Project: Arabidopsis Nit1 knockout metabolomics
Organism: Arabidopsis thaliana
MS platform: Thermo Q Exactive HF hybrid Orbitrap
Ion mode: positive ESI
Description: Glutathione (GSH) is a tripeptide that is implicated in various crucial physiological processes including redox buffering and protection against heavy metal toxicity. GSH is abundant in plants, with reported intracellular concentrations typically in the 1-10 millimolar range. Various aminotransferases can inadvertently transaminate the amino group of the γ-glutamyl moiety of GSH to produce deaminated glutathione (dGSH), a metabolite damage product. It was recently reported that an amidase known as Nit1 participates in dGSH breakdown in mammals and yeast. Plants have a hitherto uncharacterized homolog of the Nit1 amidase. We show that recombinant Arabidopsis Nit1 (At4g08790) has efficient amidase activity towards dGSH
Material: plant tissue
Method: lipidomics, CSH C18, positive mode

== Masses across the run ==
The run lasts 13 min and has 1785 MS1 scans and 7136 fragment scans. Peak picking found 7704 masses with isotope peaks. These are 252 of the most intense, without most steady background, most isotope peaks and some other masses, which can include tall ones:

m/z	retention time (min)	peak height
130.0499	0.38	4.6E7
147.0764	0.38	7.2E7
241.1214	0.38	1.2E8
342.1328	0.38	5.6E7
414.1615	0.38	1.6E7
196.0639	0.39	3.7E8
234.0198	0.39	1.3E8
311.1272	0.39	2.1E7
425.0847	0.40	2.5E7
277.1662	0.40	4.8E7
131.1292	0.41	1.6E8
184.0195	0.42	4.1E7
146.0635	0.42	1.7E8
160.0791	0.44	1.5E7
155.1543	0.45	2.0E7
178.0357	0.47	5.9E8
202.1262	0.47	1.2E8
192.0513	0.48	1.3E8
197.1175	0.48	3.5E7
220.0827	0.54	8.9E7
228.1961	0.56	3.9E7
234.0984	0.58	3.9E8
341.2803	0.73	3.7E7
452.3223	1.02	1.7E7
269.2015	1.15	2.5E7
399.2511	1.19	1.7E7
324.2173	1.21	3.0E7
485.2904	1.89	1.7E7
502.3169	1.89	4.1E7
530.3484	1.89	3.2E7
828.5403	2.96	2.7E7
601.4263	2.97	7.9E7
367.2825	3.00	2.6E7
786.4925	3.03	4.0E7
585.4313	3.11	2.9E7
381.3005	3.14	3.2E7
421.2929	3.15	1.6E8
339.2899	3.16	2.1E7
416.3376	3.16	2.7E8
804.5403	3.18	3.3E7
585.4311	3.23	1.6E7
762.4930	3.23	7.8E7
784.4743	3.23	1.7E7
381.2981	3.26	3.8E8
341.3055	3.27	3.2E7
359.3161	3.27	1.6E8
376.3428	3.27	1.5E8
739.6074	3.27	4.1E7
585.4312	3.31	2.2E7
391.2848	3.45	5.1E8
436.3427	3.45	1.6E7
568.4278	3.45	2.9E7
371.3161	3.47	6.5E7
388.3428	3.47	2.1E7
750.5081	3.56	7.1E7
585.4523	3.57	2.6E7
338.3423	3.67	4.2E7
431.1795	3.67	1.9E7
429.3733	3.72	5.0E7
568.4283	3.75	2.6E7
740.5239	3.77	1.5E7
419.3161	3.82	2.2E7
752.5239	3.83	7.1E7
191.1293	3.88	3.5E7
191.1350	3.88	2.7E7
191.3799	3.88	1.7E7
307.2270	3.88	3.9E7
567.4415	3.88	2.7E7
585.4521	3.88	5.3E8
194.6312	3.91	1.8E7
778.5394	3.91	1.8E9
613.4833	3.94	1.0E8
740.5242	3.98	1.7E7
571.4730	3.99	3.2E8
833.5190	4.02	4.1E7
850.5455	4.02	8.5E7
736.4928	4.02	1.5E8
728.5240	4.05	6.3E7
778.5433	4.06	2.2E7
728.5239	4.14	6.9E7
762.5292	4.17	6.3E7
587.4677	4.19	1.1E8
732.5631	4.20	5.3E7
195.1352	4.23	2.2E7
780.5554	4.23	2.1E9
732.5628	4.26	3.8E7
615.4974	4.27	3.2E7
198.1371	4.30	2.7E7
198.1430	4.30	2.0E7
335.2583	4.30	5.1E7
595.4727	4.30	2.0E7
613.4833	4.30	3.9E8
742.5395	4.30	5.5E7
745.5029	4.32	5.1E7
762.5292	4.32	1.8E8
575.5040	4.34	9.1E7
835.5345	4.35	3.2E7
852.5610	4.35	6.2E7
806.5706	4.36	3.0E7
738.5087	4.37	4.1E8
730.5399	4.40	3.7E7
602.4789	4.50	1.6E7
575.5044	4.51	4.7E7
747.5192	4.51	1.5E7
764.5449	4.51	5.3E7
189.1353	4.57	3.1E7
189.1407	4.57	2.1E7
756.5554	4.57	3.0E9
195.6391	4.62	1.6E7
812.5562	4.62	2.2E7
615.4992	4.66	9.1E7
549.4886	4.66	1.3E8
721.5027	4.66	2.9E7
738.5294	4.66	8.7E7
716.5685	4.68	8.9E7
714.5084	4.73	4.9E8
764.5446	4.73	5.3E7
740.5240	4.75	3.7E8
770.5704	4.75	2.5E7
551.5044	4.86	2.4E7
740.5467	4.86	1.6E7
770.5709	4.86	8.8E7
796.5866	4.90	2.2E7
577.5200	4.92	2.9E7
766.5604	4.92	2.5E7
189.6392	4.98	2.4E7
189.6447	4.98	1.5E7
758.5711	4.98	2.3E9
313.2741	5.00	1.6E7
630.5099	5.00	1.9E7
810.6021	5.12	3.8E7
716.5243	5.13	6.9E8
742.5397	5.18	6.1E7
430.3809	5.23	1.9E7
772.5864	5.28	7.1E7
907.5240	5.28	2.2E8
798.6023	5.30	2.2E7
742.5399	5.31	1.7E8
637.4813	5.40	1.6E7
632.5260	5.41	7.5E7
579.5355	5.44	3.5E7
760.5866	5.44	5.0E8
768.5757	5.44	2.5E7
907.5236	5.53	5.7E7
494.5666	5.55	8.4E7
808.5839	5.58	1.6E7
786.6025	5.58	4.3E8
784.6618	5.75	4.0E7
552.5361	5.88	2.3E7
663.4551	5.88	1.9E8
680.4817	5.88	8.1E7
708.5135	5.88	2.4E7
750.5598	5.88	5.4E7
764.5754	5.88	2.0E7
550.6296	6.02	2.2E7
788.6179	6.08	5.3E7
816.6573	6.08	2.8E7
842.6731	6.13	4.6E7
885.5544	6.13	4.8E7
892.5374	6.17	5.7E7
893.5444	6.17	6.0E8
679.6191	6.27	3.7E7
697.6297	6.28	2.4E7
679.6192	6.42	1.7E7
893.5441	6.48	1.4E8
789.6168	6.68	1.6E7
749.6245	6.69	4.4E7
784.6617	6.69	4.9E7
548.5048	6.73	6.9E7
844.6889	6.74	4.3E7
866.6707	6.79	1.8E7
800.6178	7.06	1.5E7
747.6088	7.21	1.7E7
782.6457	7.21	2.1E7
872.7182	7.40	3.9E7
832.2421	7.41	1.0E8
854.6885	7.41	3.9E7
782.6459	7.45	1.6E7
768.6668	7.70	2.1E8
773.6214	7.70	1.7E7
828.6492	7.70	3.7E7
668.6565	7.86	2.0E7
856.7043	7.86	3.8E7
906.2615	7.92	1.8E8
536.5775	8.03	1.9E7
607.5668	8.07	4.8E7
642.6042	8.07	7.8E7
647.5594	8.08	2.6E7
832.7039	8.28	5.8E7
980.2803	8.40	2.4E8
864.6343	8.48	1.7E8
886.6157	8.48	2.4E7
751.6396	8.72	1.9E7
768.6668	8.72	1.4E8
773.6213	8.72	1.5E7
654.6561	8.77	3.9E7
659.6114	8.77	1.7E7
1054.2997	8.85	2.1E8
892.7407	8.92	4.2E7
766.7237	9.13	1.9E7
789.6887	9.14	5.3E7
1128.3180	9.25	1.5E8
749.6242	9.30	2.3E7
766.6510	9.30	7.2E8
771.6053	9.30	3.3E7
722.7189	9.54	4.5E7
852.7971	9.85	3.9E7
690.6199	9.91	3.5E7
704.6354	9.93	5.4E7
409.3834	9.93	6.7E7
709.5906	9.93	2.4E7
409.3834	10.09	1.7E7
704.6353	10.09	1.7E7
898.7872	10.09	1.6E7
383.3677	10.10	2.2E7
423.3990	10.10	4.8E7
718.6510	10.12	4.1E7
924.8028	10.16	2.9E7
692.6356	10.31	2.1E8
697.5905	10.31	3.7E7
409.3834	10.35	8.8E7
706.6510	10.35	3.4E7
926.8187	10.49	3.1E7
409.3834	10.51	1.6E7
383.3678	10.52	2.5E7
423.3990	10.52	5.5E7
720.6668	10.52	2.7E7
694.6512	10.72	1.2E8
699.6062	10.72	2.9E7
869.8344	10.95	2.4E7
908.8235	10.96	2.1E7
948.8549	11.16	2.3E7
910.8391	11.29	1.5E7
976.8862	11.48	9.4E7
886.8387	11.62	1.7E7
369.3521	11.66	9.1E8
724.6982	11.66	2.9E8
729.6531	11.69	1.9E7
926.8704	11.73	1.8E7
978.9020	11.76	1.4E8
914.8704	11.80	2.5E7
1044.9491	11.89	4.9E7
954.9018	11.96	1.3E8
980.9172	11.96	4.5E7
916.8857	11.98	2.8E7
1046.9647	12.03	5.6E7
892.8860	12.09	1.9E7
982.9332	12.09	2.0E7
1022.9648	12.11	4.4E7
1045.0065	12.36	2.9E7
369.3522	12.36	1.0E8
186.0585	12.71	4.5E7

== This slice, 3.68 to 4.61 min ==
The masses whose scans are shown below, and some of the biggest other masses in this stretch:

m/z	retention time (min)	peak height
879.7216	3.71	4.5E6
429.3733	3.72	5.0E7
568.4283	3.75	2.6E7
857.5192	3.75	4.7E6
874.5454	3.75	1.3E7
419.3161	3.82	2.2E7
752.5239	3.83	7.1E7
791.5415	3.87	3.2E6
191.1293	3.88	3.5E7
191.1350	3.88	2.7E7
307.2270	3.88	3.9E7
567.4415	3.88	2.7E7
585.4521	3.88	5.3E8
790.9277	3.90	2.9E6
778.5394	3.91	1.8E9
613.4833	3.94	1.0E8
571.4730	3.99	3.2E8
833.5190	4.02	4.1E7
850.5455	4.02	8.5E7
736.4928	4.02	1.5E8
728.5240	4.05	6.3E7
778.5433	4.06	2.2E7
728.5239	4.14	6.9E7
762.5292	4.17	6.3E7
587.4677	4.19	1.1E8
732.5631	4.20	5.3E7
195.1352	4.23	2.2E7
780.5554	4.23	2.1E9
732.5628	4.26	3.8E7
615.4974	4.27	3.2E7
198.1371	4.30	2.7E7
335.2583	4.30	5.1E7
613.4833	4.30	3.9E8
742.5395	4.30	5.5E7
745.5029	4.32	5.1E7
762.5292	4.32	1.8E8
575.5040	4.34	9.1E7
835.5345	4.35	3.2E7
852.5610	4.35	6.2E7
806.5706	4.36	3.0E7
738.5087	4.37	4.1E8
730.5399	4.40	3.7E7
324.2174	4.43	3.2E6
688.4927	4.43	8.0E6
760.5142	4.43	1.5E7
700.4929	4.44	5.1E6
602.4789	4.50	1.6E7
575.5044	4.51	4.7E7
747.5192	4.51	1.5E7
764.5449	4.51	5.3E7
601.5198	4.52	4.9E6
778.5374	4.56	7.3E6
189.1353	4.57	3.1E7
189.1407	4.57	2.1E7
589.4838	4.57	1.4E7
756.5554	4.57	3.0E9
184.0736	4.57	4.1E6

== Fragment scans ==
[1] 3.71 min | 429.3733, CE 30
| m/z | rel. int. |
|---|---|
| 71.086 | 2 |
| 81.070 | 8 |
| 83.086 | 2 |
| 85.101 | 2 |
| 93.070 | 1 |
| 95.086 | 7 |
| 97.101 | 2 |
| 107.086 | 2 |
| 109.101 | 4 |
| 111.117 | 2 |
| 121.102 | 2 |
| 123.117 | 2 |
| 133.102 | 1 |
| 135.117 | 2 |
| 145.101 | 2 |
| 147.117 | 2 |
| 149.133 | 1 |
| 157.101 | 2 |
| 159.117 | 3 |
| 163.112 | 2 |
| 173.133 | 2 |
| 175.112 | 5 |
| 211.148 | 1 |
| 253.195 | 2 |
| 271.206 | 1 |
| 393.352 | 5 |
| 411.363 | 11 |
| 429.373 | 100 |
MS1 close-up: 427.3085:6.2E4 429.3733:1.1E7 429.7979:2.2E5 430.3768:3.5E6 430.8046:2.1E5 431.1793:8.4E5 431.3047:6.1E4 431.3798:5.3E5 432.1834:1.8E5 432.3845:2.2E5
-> Mass differences fit H2O to 411.363, 2 H2O to 393.352. [M+H]+ of C29H48O2; a weak lead is CCC(CCC(C)C1CCC2C3C(=O)C=C4CC(O)CCC4(C)C3CCC12C)C(C)C or something close to it.
Ranked candidates for C29H48O2 [M+H]+: CCC(CCC(C)C1CCC2C3C(=O)C=C4CC(O)CCC4(C)C3CCC12C)C(C)C, p=0.24; 6alpha-hydroxystigmast-4-en-3-one, CCC(CCC(C)C1CCC2C3CC(O)C4=CC(=O)CCC4(C)C3CCC12C)C(C)C, p=0.10; CCC(CCC(C)C1CCC2C3C(C=O)=C4CC(O)CCC4(C)C3CCC12C)C(C)C, p=0.05; other, p=0.61

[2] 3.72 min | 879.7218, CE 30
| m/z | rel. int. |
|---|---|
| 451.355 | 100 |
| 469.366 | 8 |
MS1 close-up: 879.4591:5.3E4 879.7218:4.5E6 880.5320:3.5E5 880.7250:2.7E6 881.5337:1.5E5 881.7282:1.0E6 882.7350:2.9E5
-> Appears at about the same time as scan 1, and together they fit one molecule, C29H48O2, as [M+H]+ there and [2M+Na]+ here. So this ion is probably C58H96NaO4+.

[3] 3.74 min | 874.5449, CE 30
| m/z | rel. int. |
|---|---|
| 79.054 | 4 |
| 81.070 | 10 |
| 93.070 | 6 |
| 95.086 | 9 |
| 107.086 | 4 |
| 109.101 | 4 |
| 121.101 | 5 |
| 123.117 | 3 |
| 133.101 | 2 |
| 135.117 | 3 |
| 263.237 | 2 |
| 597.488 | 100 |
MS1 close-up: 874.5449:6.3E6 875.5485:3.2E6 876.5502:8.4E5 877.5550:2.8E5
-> Lipid: PI 36:5 (C45H77O13P, [M+NH4]+).

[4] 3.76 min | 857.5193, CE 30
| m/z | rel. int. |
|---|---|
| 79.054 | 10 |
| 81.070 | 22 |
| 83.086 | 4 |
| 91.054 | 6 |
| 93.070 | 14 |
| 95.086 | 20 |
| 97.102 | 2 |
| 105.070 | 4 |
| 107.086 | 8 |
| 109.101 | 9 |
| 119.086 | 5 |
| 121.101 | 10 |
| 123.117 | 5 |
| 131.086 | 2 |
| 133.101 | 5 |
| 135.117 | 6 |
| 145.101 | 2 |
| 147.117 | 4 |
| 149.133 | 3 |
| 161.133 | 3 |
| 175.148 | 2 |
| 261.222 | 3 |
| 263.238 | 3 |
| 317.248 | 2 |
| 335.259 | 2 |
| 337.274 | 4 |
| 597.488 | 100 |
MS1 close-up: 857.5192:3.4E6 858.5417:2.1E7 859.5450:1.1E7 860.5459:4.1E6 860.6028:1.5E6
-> Comes out with scan 3, and together they fit one molecule, C45H77O13P, as [M+NH4]+ there and [M+H]+ here. Tentatively the lipid PI 36:5 (C45H77O13P, [M+H]+).

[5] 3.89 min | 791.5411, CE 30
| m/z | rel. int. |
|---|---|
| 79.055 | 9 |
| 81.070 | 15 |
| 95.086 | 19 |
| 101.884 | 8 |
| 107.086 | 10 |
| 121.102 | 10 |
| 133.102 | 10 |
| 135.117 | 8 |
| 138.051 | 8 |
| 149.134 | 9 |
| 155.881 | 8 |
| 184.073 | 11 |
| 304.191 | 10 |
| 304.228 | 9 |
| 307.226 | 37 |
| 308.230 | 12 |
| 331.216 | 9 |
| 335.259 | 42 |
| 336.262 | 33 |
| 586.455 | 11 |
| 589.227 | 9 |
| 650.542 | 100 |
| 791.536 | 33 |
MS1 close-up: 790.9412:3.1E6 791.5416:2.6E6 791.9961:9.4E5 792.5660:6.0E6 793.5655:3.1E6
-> Low-mass fragments fit 133.102 C10H13+, 107.086 C8H11+, 95.086 C7H11+, 81.070 C6H9+, 79.055 C6H7+.

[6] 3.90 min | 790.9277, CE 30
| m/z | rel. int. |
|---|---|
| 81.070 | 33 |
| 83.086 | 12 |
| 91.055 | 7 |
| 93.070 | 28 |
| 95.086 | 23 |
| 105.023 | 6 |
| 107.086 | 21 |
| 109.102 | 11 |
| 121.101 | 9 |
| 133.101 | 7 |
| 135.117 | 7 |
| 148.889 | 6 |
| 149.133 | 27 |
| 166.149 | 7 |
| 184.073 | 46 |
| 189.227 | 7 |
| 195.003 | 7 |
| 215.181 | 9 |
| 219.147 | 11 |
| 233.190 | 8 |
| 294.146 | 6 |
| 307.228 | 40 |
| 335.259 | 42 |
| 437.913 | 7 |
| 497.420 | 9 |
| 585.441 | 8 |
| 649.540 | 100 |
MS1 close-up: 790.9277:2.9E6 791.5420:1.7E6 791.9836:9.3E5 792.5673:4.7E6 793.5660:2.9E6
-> Low-mass fragments fit 149.133 C11H17+, 107.086 C8H11+, 95.086 C7H11+, 93.070 C7H9+, 81.070 C6H9+.

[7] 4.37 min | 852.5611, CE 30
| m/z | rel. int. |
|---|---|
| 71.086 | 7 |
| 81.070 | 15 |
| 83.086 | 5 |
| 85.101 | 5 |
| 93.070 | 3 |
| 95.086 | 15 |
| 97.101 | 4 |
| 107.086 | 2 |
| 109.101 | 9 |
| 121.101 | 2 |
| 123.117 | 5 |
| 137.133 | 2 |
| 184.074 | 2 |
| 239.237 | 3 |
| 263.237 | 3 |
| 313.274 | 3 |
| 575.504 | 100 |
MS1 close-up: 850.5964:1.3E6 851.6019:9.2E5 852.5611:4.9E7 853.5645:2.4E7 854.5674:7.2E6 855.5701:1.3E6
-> phosphatidylinositol; PI 34:2; C43H79O13P; [M+NH4]+.

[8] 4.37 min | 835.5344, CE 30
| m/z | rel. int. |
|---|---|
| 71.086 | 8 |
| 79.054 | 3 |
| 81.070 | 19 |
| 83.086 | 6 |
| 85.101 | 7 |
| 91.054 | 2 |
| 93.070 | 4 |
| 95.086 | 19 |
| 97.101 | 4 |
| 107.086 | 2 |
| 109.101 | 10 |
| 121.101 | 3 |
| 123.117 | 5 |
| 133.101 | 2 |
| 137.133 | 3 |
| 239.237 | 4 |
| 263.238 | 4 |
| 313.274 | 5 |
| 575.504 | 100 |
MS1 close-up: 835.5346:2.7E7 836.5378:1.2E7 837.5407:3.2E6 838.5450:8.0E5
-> Elutes with scan 7, and together they fit one molecule, C43H79O13P, as [M+NH4]+ there and [M+H]+ here. So this ion is probably C43H80O13P+.

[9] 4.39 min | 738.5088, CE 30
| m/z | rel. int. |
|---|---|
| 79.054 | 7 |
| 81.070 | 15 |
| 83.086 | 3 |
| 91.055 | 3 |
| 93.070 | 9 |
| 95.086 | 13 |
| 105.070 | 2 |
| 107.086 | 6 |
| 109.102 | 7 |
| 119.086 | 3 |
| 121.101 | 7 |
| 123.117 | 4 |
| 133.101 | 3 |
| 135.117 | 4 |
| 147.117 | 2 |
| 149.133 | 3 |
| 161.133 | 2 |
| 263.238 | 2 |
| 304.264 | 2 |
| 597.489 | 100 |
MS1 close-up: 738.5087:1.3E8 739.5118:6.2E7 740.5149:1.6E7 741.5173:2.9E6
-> phosphatidylethanolamine; PE 36:5; C41H72NO8P; [M+H]+.

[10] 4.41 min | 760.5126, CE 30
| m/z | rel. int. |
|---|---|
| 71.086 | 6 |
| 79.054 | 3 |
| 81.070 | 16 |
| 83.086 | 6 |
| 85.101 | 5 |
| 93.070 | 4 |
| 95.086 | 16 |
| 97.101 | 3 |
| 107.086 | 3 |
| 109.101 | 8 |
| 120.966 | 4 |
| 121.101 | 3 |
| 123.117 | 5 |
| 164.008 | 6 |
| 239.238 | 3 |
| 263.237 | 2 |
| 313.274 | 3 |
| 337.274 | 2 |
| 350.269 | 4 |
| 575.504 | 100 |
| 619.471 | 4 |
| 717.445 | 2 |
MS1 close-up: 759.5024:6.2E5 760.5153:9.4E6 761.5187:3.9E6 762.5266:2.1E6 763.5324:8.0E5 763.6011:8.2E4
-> Fragments are those of a phosphatidylserine. Mass fits PS 34:2, C40H74NO10P, as [M+H]+.

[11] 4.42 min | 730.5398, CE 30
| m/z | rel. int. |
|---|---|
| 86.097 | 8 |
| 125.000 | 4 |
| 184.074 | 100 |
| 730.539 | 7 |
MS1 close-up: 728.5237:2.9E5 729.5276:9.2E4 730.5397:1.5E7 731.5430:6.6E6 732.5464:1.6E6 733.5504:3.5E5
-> The ion is C40H77NO8P+.

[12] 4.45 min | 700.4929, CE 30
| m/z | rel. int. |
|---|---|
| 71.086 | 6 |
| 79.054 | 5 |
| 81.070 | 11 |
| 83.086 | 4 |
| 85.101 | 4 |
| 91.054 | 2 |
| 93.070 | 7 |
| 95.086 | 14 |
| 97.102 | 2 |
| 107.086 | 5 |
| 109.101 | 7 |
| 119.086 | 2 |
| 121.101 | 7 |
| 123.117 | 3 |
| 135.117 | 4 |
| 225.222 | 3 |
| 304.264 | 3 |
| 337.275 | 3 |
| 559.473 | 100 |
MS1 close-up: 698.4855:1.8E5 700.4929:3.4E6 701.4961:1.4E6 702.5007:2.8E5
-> Lipid: PE 33:3 (C38H70NO8P, [M+H]+).

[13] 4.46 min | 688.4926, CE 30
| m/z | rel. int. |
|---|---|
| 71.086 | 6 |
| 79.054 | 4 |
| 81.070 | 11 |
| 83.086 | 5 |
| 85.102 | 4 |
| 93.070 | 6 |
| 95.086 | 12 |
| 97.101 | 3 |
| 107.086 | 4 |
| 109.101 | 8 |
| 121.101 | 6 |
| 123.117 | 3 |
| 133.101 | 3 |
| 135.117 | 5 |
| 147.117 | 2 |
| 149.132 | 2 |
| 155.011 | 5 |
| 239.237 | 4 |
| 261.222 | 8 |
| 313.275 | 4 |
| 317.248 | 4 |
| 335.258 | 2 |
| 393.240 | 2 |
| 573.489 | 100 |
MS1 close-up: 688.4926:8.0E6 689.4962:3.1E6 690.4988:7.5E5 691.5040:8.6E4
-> The ion is C37H71NO8P+. Likely class: Glycerophospholipids.

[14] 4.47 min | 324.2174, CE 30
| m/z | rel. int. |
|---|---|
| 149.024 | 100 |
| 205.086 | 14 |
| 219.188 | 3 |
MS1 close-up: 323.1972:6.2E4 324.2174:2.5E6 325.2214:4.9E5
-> The ion is C18H30NO4+. Likely class: Benzene and substituted derivatives.
Ranked candidates for C18H26O4 [M+NH4]+: Dipentyl phthalate, CCCCCOC(=O)c1ccccc1C(=O)OCCCCC, p=0.10; other, p=0.90

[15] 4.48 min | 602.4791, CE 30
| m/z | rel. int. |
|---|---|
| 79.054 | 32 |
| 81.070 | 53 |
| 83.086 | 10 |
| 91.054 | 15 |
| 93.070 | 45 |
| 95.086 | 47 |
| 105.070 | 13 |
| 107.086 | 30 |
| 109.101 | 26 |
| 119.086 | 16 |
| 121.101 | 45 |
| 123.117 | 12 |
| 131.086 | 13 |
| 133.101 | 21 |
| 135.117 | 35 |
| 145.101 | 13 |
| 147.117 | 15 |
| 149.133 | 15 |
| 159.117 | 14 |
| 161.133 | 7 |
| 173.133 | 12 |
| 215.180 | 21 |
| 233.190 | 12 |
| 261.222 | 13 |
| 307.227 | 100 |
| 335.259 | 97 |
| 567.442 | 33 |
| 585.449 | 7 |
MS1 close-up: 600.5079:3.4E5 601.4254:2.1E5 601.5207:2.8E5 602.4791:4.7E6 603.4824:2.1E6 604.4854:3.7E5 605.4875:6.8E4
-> DG 16:3_18:3, C37H60O5, [M+NH4]+; diacylglycerol by its class-specific fragments.

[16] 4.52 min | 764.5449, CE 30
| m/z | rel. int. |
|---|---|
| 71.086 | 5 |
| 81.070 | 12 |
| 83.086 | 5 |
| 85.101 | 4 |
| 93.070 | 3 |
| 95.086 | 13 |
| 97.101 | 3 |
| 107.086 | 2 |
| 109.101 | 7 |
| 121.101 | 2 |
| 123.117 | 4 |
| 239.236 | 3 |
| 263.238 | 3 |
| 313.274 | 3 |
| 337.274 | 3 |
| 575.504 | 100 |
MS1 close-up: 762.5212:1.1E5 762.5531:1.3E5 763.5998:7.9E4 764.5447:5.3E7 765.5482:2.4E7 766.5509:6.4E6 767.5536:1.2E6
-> phosphatidylglycerol (or its isomer BMP); PG 34:2; C40H75O10P; [M+NH4]+.

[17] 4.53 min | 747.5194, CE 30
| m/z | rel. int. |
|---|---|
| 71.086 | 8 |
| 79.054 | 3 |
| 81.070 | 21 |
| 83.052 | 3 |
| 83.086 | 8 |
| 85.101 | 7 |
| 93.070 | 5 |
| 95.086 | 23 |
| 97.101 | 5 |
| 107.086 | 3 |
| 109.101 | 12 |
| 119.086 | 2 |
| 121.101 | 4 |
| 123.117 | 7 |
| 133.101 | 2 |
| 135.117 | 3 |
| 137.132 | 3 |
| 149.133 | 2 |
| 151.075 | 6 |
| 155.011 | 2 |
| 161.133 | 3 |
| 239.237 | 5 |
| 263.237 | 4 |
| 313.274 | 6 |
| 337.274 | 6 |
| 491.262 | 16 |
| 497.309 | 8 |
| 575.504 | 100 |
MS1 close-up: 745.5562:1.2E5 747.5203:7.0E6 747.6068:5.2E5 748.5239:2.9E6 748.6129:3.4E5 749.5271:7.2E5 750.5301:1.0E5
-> Comes out with scan 16, and the two masses fit one molecule, C40H75O10P, as [M+NH4]+ there and [M+H]+ here. The ion is then C40H76O10P+.

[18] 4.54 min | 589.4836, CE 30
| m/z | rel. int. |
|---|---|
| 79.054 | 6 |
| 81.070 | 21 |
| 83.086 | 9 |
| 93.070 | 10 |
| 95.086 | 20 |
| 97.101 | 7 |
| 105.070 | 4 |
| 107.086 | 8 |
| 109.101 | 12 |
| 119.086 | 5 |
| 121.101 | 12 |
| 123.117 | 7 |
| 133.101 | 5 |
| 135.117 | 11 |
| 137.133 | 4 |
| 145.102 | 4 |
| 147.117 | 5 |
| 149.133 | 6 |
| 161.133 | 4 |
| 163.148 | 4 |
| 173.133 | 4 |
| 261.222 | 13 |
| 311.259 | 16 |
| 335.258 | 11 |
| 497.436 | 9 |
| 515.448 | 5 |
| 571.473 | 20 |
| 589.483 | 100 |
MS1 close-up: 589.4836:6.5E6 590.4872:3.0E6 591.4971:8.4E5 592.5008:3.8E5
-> The ion is C37H65O5+.

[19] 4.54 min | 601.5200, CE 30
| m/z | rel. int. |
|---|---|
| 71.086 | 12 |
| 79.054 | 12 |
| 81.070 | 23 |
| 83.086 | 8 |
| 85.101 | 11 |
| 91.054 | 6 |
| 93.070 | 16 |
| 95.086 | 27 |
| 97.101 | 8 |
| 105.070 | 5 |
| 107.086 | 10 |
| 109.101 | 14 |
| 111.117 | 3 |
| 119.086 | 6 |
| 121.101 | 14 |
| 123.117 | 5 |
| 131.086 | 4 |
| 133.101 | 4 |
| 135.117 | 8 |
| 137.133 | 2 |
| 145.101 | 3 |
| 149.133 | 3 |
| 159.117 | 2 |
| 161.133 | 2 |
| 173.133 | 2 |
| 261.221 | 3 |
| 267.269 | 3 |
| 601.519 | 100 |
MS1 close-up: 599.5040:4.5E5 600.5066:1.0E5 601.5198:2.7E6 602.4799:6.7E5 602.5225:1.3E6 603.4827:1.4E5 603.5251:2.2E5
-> Likely formula C39H70O5 ([M+H-H2O]+, ion C39H69O4+).

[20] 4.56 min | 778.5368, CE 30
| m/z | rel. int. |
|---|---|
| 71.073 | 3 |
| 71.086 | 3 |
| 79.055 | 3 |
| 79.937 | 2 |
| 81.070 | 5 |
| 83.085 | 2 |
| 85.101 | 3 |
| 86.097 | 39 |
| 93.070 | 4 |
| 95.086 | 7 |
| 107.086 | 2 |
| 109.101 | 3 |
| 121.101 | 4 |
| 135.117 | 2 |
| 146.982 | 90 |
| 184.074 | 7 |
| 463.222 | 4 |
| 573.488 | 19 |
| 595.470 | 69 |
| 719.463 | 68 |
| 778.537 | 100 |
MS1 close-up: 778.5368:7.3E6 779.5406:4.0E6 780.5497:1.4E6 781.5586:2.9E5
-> Likely formula C42H78NO8P ([M+Na]+, ion C42H78NNaO8P+).

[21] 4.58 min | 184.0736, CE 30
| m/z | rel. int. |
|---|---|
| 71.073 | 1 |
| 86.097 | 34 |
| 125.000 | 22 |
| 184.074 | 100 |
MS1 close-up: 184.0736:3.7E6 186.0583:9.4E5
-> C5H15NO4P, seen as [M]+; assigned to Phosphocholine, C[N+](C)(C)CCOP(=O)([O-])O.
Ranked candidates for C5H14NO4P [M]+: Phosphocholine, C[N+](C)(C)CCOP(=O)([O-])O, p=0.96; other, p=0.04

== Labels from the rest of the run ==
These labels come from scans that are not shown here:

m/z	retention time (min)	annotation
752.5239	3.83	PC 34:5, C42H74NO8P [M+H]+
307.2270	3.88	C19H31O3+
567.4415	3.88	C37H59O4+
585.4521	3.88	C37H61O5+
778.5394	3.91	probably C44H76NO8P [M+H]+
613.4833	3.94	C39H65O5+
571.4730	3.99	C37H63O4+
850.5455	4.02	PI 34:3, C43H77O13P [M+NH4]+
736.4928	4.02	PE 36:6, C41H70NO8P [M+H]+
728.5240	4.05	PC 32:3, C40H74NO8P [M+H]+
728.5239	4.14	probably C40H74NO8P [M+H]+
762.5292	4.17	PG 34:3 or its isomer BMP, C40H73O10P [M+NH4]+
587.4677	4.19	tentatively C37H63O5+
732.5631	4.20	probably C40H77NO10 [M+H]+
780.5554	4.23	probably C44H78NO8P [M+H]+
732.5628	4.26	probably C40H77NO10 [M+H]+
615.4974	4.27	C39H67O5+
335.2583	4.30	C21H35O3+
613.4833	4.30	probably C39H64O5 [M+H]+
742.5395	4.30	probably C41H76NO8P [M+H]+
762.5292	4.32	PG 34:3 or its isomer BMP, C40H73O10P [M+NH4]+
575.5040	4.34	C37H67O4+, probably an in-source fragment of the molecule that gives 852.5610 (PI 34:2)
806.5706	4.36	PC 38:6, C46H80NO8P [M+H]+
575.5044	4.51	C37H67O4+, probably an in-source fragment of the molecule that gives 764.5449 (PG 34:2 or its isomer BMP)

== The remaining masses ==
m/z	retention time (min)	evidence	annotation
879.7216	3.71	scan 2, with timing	probably [2M+Na]+ of the molecule that gives 429.3733 (C29H48O2)
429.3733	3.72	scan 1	tentatively CCC(CCC(C)C1CCC2C3C(=O)C=C4CC(O)CCC4(C)C3CCC12C)C(C)C or an isomer, C29H48O2 [M+H]+
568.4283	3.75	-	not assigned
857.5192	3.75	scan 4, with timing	probably [M+H]+ of the molecule that gives 874.5454 (PI 36:5)
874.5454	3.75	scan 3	PI 36:5, C45H77O13P [M+NH4]+
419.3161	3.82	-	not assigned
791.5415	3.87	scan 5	not assigned
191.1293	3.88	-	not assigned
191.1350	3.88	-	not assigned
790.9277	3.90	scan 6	not assigned
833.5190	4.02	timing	probably [M+H]+ of the molecule that gives 850.5455 (PI 34:3)
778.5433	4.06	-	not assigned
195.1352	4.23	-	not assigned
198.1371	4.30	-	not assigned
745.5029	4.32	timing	probably [M+H]+ of the molecule that gives 762.5292 (PG 34:3 or its isomer BMP)
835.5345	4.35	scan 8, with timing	probably [M+H]+ of the molecule that gives 852.5610 (PI 34:2)
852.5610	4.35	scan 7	PI 34:2, C43H79O13P [M+NH4]+
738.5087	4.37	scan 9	PE 36:5, C41H72NO8P [M+H]+
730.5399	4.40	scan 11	C40H77NO8P+
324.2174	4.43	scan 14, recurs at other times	C18H30NO4+ (perhaps background, or a peak's tail)
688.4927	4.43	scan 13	C37H71NO8P+
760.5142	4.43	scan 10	PS 34:2, C40H74NO10P [M+H]+
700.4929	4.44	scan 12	PE 33:3, C38H70NO8P [M+H]+
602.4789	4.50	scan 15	DG 16:3_18:3, C37H60O5 [M+NH4]+
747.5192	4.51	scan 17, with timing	probably [M+H]+ of the molecule that gives 764.5449 (PG 34:2 or its isomer BMP)
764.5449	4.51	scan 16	PG 34:2 or its isomer BMP, C40H75O10P [M+NH4]+
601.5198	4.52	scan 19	probably C39H70O5 [M+H-H2O]+
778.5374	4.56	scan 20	probably C42H78NO8P [M+Na]+
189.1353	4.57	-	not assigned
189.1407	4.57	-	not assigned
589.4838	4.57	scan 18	C37H65O5+
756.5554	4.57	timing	probably [M+H]+ of the molecule that gives 778.5374 (C42H78NO8P)
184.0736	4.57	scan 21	Phosphocholine, C5H15NO4P [M]+

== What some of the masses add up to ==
- At 3.72 min, 2 masses probably come from one molecule, tentatively CCC(CCC(C)C1CCC2C3C(=O)C=C4CC(O)CCC4(C)C3CCC12C)C(C)C or an isomer (C29H48O2): 429.3733 [M+H]+ and 879.7216 [2M+Na]+.
- At 3.75 min, 2 masses probably come from one molecule, PI 36:5 (C45H77O13P): 874.5454 [M+NH4]+ and 857.5192 [M+H]+.
- At 4.02 min, 2 masses probably come from one molecule, PI 34:3 (C43H77O13P): 850.5455 [M+NH4]+ and 833.5190 [M+H]+.
- At 4.32 min, 2 masses probably come from one molecule, PG 34:3 or its isomer BMP (C40H73O10P): 762.5292 [M+NH4]+ and 745.5029 [M+H]+.
- At 4.35 min, 3 masses probably come from one molecule, PI 34:2 (C43H79O13P): 852.5610 [M+NH4]+, 835.5345 [M+H]+ and 575.5040 fragment.
- At 4.51 min, 3 masses probably come from one molecule, PG 34:2 or its isomer BMP (C40H75O10P): 764.5449 [M+NH4]+, 747.5192 [M+H]+ and 575.5044 fragment.
- At 4.56 min, 2 masses probably come from one molecule, C42H78NO8P: 778.5374 [M+Na]+ and 756.5554 [M+H]+.